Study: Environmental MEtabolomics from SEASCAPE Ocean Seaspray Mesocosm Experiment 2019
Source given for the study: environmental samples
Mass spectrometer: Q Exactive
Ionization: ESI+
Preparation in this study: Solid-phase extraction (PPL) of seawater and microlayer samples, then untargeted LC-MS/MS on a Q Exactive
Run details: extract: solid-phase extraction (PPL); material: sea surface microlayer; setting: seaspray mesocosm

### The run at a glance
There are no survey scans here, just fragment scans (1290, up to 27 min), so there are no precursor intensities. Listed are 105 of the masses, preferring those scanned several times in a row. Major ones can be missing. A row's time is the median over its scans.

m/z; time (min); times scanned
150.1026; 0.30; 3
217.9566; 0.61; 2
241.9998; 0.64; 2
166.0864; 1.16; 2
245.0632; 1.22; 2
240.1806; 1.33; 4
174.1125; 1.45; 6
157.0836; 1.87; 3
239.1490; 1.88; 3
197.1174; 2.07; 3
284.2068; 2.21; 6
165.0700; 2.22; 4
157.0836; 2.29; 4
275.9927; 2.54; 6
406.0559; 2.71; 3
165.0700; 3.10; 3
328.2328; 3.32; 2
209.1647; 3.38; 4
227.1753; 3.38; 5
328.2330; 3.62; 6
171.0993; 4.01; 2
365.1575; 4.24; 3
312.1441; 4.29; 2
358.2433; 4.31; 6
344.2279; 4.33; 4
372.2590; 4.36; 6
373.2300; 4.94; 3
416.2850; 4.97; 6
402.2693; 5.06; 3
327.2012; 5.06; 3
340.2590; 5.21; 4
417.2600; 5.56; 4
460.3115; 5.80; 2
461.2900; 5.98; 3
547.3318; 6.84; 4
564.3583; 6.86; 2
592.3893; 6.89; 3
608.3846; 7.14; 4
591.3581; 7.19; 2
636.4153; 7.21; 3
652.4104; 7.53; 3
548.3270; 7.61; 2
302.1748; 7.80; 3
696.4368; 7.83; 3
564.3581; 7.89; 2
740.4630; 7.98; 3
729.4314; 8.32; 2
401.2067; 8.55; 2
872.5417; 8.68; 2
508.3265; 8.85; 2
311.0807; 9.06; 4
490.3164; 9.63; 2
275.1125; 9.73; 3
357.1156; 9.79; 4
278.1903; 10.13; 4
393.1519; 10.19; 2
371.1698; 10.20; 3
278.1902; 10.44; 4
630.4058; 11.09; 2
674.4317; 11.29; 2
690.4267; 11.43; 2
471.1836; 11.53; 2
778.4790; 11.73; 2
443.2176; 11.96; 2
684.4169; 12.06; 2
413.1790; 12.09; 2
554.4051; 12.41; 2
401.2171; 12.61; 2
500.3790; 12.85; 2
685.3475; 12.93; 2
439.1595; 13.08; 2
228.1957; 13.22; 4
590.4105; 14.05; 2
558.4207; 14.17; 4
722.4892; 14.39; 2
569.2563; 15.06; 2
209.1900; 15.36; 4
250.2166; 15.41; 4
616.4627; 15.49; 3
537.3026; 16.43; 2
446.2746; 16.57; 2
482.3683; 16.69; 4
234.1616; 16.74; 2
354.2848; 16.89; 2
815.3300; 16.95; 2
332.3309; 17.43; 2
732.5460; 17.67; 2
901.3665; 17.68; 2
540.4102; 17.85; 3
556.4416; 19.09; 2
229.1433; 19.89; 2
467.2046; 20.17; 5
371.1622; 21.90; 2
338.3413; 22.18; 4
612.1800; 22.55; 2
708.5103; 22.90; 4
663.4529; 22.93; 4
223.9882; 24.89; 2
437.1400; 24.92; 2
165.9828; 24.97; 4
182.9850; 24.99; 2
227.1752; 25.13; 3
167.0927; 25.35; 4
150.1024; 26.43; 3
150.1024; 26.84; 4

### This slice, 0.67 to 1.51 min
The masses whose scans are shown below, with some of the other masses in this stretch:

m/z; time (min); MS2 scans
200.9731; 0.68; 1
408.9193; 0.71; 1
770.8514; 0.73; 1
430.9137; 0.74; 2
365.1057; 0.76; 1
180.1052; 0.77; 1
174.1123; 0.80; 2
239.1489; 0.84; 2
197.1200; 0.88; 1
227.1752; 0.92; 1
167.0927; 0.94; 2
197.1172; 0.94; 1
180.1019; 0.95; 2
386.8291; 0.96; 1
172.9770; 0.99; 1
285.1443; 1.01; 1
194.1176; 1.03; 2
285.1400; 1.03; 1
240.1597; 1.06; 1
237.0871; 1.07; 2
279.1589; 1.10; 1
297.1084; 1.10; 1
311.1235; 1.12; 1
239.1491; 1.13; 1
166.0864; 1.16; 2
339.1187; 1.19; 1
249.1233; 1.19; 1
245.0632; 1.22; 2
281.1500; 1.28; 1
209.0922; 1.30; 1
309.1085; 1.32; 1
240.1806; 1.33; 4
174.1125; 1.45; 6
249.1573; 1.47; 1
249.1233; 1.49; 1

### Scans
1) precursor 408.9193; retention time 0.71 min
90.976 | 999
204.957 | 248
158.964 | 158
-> Reads as inorganic or metal-containing ion.

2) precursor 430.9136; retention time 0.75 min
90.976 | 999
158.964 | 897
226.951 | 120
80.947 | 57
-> Reads as salt cluster ion.

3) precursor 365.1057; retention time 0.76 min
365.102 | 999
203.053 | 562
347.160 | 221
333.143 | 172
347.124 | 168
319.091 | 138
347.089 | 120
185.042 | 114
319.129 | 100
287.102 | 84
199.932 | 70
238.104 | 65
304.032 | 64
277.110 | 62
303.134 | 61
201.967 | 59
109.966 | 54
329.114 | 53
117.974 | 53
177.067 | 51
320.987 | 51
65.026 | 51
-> Mass differences fit C6H10O5 to 203.053, C6H12O6 to 185.042.

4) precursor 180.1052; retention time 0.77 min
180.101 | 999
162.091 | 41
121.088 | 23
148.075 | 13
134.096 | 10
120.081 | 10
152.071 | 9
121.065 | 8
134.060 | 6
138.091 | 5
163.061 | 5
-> Unknown.

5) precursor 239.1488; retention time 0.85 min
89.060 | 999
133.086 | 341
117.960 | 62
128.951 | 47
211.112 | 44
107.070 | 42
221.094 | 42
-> Tentatively pentaethylene glycol, OCCOCCOCCOCCOCCO (C10H22O6, [M+H]+). This scan alone may not settle the call.
Peaks: 89.060 C4H9O2+ (loss of C6H14O4) | 107.070 C4H11O3+ (loss of C6H12O3) | 133.086 C6H13O3+ (loss of C4H10O3)
Chance of each structure for C10H22O6 [M+H]+: pentaethylene glycol, OCCOCCOCCOCCOCCO 63% | 2-[2-[1-[2-(2-hydroxyethoxy)ethoxy]ethoxy]ethoxy]ethanol, CC(OCCOCCO)OCCOCCO 3% | not listed 34%

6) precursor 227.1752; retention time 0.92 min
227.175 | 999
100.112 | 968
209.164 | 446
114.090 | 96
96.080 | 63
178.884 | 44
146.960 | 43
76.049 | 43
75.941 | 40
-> Likely formula C12H22N2O2 ([M+H]+, ion C12H23N2O2+).
Peaks: 96.080 C6H10N+ (loss of C6H13NO2) | 100.112 C6H14N+ (loss of C6H9NO2) | 114.090 C6H12NO+ (loss of C6H11NO) | 209.164 C12H21N2O+ (loss of H2O) | 227.175 C12H23N2O2+ precursor
Chance of each structure for C12H22N2O2 [M+H]+: 1,8-diazacyclotetradecane-2,7-dione, O=C1CCCCC(=O)NCCCCCCN1 44% | not listed 56%

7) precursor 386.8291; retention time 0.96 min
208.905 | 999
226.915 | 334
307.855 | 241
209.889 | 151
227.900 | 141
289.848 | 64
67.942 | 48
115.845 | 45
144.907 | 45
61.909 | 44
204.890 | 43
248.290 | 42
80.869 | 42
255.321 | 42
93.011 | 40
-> Reads as inorganic or metal-containing ion.

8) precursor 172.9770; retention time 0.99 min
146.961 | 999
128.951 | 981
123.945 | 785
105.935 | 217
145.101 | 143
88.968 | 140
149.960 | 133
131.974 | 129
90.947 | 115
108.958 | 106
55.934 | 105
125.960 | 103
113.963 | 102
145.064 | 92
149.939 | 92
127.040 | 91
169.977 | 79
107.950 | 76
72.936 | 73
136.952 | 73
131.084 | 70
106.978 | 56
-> Reads as inorganic or metal-containing ion.

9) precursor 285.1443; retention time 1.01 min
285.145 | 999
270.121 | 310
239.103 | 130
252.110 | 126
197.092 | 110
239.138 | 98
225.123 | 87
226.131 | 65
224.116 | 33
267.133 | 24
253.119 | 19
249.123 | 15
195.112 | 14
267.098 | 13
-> [M+H]+ of C13H20N2O5, probably Palythene, CC=CNC1=C(OC)C(=NCC(=O)O)CC(O)(CO)C1. Class: Carboxylic acids and derivatives.
Peaks: 195.112 C10H15N2O2+ (loss of C3H6O3) | 197.092 C9H13N2O3+ (loss of C4H8O2) | 224.116 C11H16N2O3+• | 225.123 C11H17N2O3+ (loss of C2H4O2) | 226.131 C11H18N2O3+• | 239.103 C11H15N2O4+ (loss of C2H6O) | 239.138 C12H19N2O3+ (loss of CH2O2) | 249.123 C13H17N2O3+ (loss of 2 H2O) | 252.110 C12H16N2O4+• | 253.119 C12H17N2O4+ (loss of CH4O) | 267.133 C13H19N2O4+ (loss of H2O) | 270.121 C12H18N2O5+• | 285.145 C13H21N2O5+ precursor
Chance of each structure for C13H20N2O5 [M+H]+: Palythene, CC=CNC1=C(OC)C(=NCC(=O)O)CC(O)(CO)C1 76% | not listed 24%

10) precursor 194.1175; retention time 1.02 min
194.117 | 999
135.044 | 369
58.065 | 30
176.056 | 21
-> Tentatively (4-carboxyphenyl)methyl-trimethylazanium, C[N+](C)(C)Cc1ccc(C(=O)O)cc1 (C11H16NO2, [M]+).
Peaks: 58.065 C3H8N+ (loss of C8H8O2) | 135.044 C8H7O2+ (loss of C3H9N) | 194.117 C11H16NO2+ precursor
Chance of each structure for C11H16NO2 [M]+: (4-carboxyphenyl)methyl-trimethylazanium, C[N+](C)(C)Cc1ccc(C(=O)O)cc1 57% | (3-carboxyphenyl)methyl-trimethylazanium, C[N+](C)(C)Cc1cccc(C(=O)O)c1 6% | not listed 37%

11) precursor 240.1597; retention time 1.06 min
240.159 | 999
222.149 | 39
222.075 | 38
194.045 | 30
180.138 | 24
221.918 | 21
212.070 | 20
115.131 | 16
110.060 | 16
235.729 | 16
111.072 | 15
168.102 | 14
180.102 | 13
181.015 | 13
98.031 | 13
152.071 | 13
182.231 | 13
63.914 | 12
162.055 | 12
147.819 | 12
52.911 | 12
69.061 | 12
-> Ion formula C13H22NO3+; adduct and structure open. This scan alone may not settle the call.

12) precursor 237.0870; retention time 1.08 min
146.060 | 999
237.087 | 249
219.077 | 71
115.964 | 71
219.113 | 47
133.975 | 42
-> Tentative composition C11H13N2O4+. This spectrum alone may not be enough to confirm it.
Peaks: 146.060 C9H8NO+ (loss of C2H5NO3) | 237.087 C11H13N2O4+ precursor
Chance of each structure for C11H12N2O4 [M+H]+: 3-(3-hydroxy-2-oxo-2,3-dihydro-1H-indol-3-yl)-alanine, NC(CC1(O)C(=O)Nc2ccccc21)C(=O)O 25% | O=C(O)C(Cc1c[nH]c2ccc(O)cc12)NO 4% | Formylkynurenine, NC(CC(=O)c1ccccc1NC=O)C(=O)O 3% | not listed 68%

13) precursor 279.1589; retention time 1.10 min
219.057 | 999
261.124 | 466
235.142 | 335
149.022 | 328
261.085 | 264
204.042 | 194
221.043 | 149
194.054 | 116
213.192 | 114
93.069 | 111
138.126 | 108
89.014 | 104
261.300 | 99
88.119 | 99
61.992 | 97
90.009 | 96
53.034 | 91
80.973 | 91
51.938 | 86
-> Tentative composition C16H23O4+.

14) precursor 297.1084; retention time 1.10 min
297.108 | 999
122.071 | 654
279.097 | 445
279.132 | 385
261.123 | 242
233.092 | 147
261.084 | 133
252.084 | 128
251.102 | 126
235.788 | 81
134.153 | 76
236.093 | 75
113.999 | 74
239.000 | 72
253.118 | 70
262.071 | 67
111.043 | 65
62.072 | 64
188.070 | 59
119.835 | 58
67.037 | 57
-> Tentative composition C13H17N2O6+. This spectrum alone may not be enough to confirm it.

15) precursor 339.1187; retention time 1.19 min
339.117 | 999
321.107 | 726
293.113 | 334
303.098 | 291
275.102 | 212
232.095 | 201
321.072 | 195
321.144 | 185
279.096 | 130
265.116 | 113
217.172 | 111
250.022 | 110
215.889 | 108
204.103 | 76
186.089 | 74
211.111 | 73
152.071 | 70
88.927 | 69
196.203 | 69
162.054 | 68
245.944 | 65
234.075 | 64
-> Likely formula C15H18N2O7 ([M+H]+, ion C15H19N2O7+).
Peaks: 152.071 C8H10NO2+ (loss of C7H9NO5) | 162.054 C9H8NO2+ (loss of C6H11NO5) | 250.022 C10H6N2O6+• | 275.102 C14H15N2O4+ (loss of CH2O2 + H2O) | 293.113 C14H17N2O5+ (loss of CH2O2) | 303.098 C15H15N2O5+ (loss of 2 H2O) | 321.107 C15H17N2O6+ (loss of H2O) | 339.117 C15H19N2O7+ precursor

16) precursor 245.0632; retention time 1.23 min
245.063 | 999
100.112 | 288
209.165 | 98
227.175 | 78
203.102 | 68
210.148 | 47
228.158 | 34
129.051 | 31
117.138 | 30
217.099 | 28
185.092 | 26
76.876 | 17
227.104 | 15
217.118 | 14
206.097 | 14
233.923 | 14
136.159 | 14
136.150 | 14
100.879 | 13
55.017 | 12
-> Ion formula C8H14NaO7+; adduct and structure open. This ion alone may not settle the call.

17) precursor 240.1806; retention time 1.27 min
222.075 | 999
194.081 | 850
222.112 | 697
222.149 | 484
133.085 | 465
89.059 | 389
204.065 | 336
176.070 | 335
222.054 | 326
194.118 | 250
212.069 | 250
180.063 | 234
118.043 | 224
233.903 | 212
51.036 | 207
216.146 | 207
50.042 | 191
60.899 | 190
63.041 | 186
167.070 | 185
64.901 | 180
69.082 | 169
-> Tentative composition C10H26NO5+. This scan alone may not settle the call.

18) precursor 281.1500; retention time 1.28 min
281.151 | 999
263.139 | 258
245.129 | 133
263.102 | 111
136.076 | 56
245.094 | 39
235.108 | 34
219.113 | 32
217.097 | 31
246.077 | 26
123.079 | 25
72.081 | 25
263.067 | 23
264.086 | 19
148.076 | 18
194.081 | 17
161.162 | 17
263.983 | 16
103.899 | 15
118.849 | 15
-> Mass differences fit H2O to 263.139, 2 H2O to 245.129, C2H6O to 235.108. By mass alone: 136.076 C8H10NO+, 72.081 C4H10N+. Often a marker: 136.076 (tyrosine immonium); isomers are possible.

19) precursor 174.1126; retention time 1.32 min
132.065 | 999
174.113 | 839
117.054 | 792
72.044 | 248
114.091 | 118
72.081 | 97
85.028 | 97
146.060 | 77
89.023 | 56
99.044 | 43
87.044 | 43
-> Likely formula C8H15NO3 ([M+H]+, ion C8H16NO3+).
Peaks: 72.044 C3H6NO+ (loss of C5H10O2) | 72.081 C4H10N+ (loss of C4H6O3) | 85.028 C4H5O2+ (loss of C4H11NO) | 87.044 C4H7O2+ (loss of C4H9NO) | 89.023 C3H5O3+ (loss of C5H11N) | 99.044 C5H7O2+ (loss of C3H9NO) | 114.091 C6H12NO+ (loss of C2H4O2) | 117.054 C5H9O3+ (loss of C3H7N) | 132.065 C5H10NO3+ (loss of C3H6) | 174.113 C8H16NO3+ precursor
Chance of each structure for C8H15NO3 [M+H]+: methyl 2-propan-2-yl-1,2-oxazolidine-5-carboxylate, COC(=O)C1CCN(C(C)C)O1 17% | not listed 83%

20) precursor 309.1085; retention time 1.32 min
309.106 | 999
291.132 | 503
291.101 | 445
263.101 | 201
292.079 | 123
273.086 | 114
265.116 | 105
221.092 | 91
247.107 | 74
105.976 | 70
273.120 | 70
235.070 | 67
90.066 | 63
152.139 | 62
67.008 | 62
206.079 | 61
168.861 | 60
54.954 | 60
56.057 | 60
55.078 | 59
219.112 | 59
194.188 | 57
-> Tentative composition C14H17N2O6+.

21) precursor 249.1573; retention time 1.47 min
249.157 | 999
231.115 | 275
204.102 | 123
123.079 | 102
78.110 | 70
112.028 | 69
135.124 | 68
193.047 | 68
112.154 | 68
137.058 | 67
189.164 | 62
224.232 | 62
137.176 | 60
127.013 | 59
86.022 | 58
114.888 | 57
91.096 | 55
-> Ion formula C12H22N2NaO2+; adduct and structure open. This ion alone may not settle the call.

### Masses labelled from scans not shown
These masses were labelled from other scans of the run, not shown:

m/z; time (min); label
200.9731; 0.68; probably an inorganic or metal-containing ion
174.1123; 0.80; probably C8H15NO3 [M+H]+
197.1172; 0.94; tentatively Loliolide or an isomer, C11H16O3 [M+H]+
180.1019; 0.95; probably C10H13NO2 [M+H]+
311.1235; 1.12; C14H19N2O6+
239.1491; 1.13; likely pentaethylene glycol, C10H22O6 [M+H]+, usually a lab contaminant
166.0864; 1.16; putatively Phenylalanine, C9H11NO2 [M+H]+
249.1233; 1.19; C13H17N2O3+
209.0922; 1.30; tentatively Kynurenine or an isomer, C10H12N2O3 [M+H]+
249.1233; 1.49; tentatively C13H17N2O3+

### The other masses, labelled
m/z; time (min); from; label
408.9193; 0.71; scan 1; probably an inorganic or metal-containing ion
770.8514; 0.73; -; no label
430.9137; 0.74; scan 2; probably a salt cluster ion
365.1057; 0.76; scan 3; no label
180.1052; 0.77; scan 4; no label
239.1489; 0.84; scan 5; tentatively pentaethylene glycol, C10H22O6 [M+H]+, usually a lab contaminant
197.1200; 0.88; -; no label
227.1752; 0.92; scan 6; probably C12H22N2O2 [M+H]+
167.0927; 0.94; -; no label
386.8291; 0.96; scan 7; probably an inorganic or metal-containing ion
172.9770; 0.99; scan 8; probably an inorganic or metal-containing ion
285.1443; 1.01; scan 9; likely Palythene, C13H20N2O5 [M+H]+
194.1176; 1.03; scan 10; tentatively (4-carboxyphenyl)methyl-trimethylazanium, C11H16NO2 [M]+, usually a lab contaminant
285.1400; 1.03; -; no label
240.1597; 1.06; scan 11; probably C13H22NO3+
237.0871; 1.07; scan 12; tentatively C11H13N2O4+
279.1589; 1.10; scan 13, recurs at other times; tentatively C16H23O4+ (perhaps background, or a peak's tail)
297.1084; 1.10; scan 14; tentatively C13H17N2O6+
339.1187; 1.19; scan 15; probably C15H18N2O7 [M+H]+
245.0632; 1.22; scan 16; probably C8H14NaO7+
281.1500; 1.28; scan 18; no label
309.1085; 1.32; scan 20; tentatively C14H17N2O6+
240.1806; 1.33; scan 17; tentatively C10H26NO5+, in a PEG-type series, so probably a contaminant
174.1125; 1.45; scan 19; probably C8H15NO3 [M+H]+
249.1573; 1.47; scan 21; probably C12H22N2NaO2+